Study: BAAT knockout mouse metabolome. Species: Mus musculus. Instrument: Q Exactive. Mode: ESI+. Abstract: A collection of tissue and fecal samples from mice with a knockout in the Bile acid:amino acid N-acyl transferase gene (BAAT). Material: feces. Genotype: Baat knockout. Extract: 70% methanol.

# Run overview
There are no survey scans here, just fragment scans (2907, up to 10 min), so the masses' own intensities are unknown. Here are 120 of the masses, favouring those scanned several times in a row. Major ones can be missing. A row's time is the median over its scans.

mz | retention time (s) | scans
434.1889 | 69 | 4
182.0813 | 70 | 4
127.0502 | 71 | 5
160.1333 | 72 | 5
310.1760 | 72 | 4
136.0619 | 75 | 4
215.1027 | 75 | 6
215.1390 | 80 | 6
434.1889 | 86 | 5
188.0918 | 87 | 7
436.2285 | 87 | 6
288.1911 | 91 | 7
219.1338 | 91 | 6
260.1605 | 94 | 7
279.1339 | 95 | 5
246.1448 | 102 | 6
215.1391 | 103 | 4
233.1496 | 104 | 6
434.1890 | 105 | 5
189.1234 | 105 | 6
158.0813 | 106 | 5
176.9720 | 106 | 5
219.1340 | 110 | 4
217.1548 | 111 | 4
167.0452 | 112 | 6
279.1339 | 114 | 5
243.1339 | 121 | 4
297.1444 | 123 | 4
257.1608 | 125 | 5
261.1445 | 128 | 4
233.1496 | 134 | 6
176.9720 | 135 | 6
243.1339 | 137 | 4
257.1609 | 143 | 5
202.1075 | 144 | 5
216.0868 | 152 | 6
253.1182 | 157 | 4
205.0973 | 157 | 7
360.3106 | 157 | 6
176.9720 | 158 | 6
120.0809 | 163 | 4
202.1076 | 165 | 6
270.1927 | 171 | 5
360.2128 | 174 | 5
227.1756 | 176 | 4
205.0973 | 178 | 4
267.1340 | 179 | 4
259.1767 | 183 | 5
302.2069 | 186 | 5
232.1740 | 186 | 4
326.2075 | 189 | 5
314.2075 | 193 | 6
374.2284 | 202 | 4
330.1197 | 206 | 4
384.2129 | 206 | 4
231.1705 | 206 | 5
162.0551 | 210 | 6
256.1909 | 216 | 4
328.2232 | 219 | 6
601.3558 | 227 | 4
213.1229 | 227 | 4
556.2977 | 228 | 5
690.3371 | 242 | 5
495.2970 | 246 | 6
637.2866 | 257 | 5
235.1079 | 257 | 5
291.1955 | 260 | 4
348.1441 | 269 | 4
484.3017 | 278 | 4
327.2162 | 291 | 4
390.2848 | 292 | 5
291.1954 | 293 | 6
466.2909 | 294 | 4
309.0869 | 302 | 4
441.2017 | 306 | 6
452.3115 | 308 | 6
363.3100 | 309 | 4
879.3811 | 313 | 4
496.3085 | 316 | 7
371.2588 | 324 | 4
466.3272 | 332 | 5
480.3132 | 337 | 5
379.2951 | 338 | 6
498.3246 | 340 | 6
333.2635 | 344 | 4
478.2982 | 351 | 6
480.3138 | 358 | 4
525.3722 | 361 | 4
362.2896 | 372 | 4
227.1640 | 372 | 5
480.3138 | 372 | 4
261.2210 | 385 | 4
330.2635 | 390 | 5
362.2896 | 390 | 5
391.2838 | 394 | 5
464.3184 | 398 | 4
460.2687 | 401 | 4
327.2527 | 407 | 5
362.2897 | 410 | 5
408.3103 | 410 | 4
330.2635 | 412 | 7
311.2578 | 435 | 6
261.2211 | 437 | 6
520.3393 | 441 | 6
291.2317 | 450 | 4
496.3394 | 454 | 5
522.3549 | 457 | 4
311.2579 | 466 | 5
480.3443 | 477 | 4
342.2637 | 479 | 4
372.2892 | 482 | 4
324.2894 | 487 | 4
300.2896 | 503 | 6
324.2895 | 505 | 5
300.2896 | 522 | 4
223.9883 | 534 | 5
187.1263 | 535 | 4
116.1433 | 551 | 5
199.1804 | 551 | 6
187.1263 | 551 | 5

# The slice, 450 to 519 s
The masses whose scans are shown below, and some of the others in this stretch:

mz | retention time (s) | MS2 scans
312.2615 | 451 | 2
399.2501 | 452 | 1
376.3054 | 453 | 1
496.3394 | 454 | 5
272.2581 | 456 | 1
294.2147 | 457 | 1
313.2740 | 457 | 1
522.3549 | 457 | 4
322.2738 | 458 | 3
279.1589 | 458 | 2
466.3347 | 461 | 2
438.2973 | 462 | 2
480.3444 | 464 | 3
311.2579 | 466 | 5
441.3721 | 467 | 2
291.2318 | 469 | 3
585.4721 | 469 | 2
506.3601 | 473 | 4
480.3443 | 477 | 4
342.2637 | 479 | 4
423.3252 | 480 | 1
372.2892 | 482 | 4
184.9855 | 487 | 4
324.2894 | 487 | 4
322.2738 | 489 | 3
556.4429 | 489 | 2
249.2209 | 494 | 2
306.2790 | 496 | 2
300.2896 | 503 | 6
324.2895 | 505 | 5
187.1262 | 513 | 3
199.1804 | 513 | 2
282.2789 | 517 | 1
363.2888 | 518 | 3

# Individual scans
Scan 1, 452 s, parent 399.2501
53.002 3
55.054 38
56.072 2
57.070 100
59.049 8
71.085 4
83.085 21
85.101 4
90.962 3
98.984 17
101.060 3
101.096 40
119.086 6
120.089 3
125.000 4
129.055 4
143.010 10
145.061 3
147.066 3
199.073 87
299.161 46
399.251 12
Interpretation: Best structure, with high confidence: Tri(butoxyethyl)phosphate, CCCCOCCOP(=O)(OCCOCCCC)OCCOCCCC (C18H39O7P, [M+H]+). (p = 0.97). Likely class: Organic phosphoric acids and derivatives.
Structure candidates for C18H39O7P [M+H]+, most likely first: Tri(butoxyethyl)phosphate, CCCCOCCOP(=O)(OCCOCCCC)OCCOCCCC (97%) | other (3%)
Peak assignments: 55.054 C4H7+ | 57.070 C4H9+ (piece *CCCC) | 59.049 C3H7O+ | 71.085 C5H11+ | 83.085 C6H11+ | 98.984 H4O4P+ | 101.096 C6H13O+ (piece *CCOCCCC) | 119.086 C9H11+ | 129.055 C6H9O3+ | 143.010 C2H8O5P+ | 199.073 C6H16O5P+ | 299.161 C12H28O6P+ (piece *OP(=O)(OCCOCCCC)OCCOCCCC) | 399.251 precursor

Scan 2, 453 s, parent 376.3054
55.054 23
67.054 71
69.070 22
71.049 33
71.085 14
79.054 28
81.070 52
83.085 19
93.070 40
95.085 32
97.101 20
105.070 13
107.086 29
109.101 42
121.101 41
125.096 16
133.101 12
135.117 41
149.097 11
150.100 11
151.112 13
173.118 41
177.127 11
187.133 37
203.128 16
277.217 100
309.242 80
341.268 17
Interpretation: Ion C20H42NO5+, likely [M+NH4]+ of C20H38O5; structure open. (p = 0.95). Likely class: Fatty Acyls.
Peak assignments: 55.054 C4H7+ | 67.054 C5H7+ | 69.070 C5H9+ | 71.049 C4H7O+ | 71.085 C5H11+ | 79.054 C6H7+ | 81.070 C6H9+ | 83.085 C6H11+ | 93.070 C7H9+ | 95.085 C7H11+ | 97.101 C7H13+ | 105.070 C8H9+ | 107.086 C8H11+ | 109.101 C8H13+ | 121.101 C9H13+ | 125.096 C8H13O+ | 133.101 C10H13+ | 135.117 C10H15+ | 149.097 C10H13O+ | 151.112 C10H15O+ | 173.118 C9H17O3+ | 177.127 C12H17O+ | 187.133 C10H19O3+ | 203.128 C10H19O4+ | 277.217 C18H29O2+ | 309.242 C19H33O3+ | 341.268 C20H37O4+ (H2O + NH3 lost)

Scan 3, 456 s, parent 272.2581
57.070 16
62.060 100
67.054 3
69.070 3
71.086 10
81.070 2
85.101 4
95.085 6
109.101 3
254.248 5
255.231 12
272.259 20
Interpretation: Putatively Myristoyl Ethanolamide (C16H33NO2, [M+H]+): CCCCCCCCCCCCCC(=O)NCCO Shorthand NAE 14:0. The spectrum does not place double bonds or branches. (Organonitrogen compounds).
Peak assignments: 57.070 C4H9+ | 62.060 C2H8NO+ | 67.054 C5H7+ | 69.070 C5H9+ | 71.086 C5H11+ | 81.070 C6H9+ | 85.101 C6H13+ | 95.085 C7H11+ | 254.248 C16H32NO+ (H2O lost) | 272.259 precursor

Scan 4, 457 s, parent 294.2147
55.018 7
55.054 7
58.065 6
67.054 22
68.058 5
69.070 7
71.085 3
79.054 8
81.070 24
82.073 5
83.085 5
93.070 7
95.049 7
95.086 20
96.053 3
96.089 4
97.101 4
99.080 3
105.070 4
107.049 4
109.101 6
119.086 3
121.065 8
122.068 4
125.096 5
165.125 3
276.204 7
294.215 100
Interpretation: The ion is C18H29O3+. (p = 0.97) Likely class: Fatty Acyls. The selected precursor is its M+1 isotope peak.

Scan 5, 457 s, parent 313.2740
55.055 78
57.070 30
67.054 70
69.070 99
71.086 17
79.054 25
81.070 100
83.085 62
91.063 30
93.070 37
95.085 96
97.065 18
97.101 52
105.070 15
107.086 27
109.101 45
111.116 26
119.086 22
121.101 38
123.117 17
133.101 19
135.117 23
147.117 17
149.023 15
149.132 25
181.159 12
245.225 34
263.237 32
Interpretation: The ion is C19H37O3+. (p = 1.00). Likely class: Fatty Acyls.
Peak assignments: 55.055 C4H7+ | 57.070 C4H9+ | 67.054 C5H7+ | 69.070 C5H9+ | 71.086 C5H11+ | 79.054 C6H7+ | 81.070 C6H9+ | 83.085 C6H11+ | 93.070 C7H9+ | 95.085 C7H11+ | 97.065 C6H9O+ | 97.101 C7H13+ | 105.070 C8H9+ | 107.086 C8H11+ | 109.101 C8H13+ | 111.116 C8H15+ | 119.086 C9H11+ | 121.101 C9H13+ | 123.117 C9H15+ | 133.101 C10H13+ | 135.117 C10H15+ | 147.117 C11H15+ | 149.132 C11H17+ | 181.159 C12H21O+ | 263.237 C18H31O+

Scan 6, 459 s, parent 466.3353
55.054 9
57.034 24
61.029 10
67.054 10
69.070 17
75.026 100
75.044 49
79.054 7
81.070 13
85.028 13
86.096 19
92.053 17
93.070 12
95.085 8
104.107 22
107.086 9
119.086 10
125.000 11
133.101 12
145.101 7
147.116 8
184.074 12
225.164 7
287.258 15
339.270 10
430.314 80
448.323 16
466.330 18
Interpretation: Ion C27H48NO3S+, likely [M+H]+ of C27H47NO3S; structure open. (p = 0.94). Likely class: Steroids and steroid derivatives.
Structure candidates for C27H47NO3S [M+H]+, most likely first: CSCCNC(=O)CCC(C)C1CCC2C3CCC4CC(O)CCC4(C)C3CC(O)C12C (36%) | CSCCNC(=O)CCC(C)C1CCC2C3C(O)CC4CC(O)CCC4(C)C3CCC12C (28%) | other (36%)
Peak assignments: 55.054 C4H7+ | 57.034 C3H5O+ | 61.029 C2H5O2+ | 67.054 C5H7+ | 69.070 C5H9+ | 75.026 C3H7S+ | 75.044 C3H7O2+ | 79.054 C6H7+ | 81.070 C6H9+ | 85.028 C4H5O2+ | 86.096 C5H12N+ | 92.053 C3H10NS+ | 93.070 C7H9+ | 95.085 C7H11+ | 104.107 C5H14NO+ | 107.086 C8H11+ | 119.086 C9H11+ | 133.101 C10H13+ | 145.101 C11H13+ | 147.116 C11H15+ | 225.164 C17H21+ | 287.258 C17H35O3+ | 339.270 C21H39OS+ | 430.314 C27H44NOS+ (2 H2O lost) | 448.323 C27H46NO2S+ (H2O lost) | 466.330 precursor

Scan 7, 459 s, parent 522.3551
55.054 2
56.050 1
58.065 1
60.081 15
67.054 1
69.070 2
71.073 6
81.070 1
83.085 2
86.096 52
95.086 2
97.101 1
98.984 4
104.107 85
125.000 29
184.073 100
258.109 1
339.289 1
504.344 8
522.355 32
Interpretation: lysophosphatidylcholine; LPC 18:1; C26H52NO7P; [M+H]+. The chain is known only by its carbons and double bonds.
Peak assignments: 60.081 C3H10N+ | 86.096 C5H12N+ | 98.984 H4O4P+ | 104.107 C5H14NO+ | 125.000 C2H6O4P+ | 184.073 C5H15NO4P+ | 504.344 C26H51NO6P+ (H2O lost) | 522.355 precursor

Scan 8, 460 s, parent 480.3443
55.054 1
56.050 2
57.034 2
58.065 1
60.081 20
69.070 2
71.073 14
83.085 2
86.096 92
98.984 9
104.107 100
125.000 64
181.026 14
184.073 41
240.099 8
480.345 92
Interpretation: The ion is C24H51NO6P+. (p = 1.00). Likely class: Glycerophospholipids.
Peak assignments: 60.081 C3H10N+ | 86.096 C5H12N+ | 98.984 H4O4P+ | 104.107 C5H14NO+ | 125.000 C2H6O4P+ | 181.026 C5H10O5P+ | 184.073 C5H15NO4P+ | 240.099 C8H19NO5P+ | 480.345 precursor

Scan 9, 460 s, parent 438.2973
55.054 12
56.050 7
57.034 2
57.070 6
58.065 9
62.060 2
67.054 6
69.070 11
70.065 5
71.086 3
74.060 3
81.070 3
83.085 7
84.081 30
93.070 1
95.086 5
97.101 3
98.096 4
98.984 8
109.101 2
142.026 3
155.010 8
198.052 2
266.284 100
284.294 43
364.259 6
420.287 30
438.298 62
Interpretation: Level 3: C21H44NO6P | [M+H]+ | LPE O-16:1 or isomer. Class: ether lysophosphatidylethanolamine.
Peak assignments: 81.070 C6H9+ | 83.085 C6H11+ | 84.081 C5H10N+ | 95.086 C7H11+ | 97.101 C7H13+ | 98.096 C6H12N+ | 98.984 H4O4P+ | 142.026 C2H9NO4P+ | 155.010 C3H8O5P+ | 198.052 C5H13NO5P+ | 266.284 C18H36N+ | 284.294 C18H38NO+ | 420.287 C21H43NO5P+ (H2O lost) | 438.298 precursor

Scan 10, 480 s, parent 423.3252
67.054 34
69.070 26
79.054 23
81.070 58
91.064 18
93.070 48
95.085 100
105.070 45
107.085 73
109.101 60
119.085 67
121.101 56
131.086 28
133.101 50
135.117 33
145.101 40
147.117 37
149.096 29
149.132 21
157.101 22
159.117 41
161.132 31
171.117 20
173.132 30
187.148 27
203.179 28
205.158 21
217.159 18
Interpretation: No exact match. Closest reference: enoxolone, CC1(C(=O)O)CCC2(C)CCC3(C)C(=CC(=O)C4C5(C)CCC(O)C(C)(C)C5CCC43C)C2C1 ([M+H-H2O]+ 453.3363), shifted by -30.0106 (-CH2O). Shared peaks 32, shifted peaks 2. Ion formula C29H43O2+. The scaffold is a hypothesis.
Peak assignments: 67.054 C5H7+ | 69.070 C5H9+ | 79.054 C6H7+ | 81.070 C6H9+ | 93.070 C7H9+ | 95.085 C7H11+ | 105.070 C8H9+ | 107.085 C8H11+ | 109.101 C8H13+ | 119.085 C9H11+ | 121.101 C9H13+ | 131.086 C10H11+ | 133.101 C10H13+ | 135.117 C10H15+ | 145.101 C11H13+ | 147.117 C11H15+ | 149.096 C10H13O+ | 149.132 C11H17+ | 157.101 C12H13+ | 159.117 C12H15+ | 161.132 C12H17+ | 171.117 C13H15+ | 173.132 C13H17+ | 187.148 C14H19+ | 217.159 C15H21O+

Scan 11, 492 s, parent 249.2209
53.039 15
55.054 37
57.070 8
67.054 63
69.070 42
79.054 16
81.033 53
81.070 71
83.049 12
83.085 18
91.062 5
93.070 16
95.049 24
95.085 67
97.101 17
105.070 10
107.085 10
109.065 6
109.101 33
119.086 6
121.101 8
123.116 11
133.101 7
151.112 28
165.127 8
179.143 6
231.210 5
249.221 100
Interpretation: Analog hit: FA 18:1 | [M+H-H2O]+ | delta -16.0313 | -CH4. (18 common, 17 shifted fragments) That gives C17H29O+. The scaffold is a hypothesis.
Peak assignments: 53.039 C4H5+ | 55.054 C4H7+ | 57.070 C4H9+ | 67.054 C5H7+ | 69.070 C5H9+ | 79.054 C6H7+ | 81.033 C5H5O+ | 81.070 C6H9+ | 83.049 C5H7O+ | 83.085 C6H11+ | 93.070 C7H9+ | 95.049 C6H7O+ | 95.085 C7H11+ | 97.101 C7H13+ | 105.070 C8H9+ | 107.085 C8H11+ | 109.065 C7H9O+ | 109.101 C8H13+ | 119.086 C9H11+ | 121.101 C9H13+ | 123.116 C9H15+ | 133.101 C10H13+ | 231.210 C17H27+ (H2O lost) | 249.221 precursor

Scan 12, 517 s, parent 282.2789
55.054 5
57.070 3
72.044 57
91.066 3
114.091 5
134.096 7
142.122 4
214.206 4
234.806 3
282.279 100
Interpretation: The ion is C18H36NO+. (p = 1.00).
Peak assignments: 55.054 C4H7+ | 57.070 C4H9+ | 72.044 C3H6NO+ | 114.091 C6H12NO+ | 142.122 C8H16NO+ | 282.279 precursor

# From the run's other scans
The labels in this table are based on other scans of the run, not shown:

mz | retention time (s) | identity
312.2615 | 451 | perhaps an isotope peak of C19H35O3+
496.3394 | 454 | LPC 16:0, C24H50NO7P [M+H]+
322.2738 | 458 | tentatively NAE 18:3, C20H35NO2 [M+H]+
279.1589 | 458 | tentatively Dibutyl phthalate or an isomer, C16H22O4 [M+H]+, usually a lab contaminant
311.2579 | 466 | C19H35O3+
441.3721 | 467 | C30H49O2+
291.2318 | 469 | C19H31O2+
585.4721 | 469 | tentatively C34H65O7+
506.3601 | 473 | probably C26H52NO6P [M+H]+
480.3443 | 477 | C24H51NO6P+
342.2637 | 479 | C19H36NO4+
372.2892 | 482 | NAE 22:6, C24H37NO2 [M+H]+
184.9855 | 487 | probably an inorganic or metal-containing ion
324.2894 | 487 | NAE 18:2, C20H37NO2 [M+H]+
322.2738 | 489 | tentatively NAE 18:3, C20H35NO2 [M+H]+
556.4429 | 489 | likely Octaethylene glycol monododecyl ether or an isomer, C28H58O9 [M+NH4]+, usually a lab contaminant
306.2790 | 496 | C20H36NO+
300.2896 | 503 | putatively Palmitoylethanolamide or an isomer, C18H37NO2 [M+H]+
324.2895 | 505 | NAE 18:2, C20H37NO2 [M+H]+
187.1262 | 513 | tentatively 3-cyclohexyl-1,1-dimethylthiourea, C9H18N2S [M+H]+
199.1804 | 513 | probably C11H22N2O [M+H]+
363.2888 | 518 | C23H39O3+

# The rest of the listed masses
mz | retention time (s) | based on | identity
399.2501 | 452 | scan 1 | Tri(butoxyethyl)phosphate, C18H39O7P [M+H]+, usually a lab contaminant
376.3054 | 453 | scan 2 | probably C20H38O5 [M+NH4]+
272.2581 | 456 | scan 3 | putatively Myristoyl Ethanolamide or an isomer, C16H33NO2 [M+H]+
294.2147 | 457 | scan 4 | perhaps an isotope peak of C18H29O3+
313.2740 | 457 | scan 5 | C19H37O3+
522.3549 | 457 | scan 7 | LPC 18:1, C26H52NO7P [M+H]+
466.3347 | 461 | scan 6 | probably C27H47NO3S [M+H]+
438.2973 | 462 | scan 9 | tentatively LPE O-16:1 or an isomer, C21H44NO6P [M+H]+
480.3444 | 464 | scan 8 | C24H51NO6P+
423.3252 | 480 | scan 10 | C29H43O2+
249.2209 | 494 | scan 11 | C17H29O+
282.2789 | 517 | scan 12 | C18H36NO+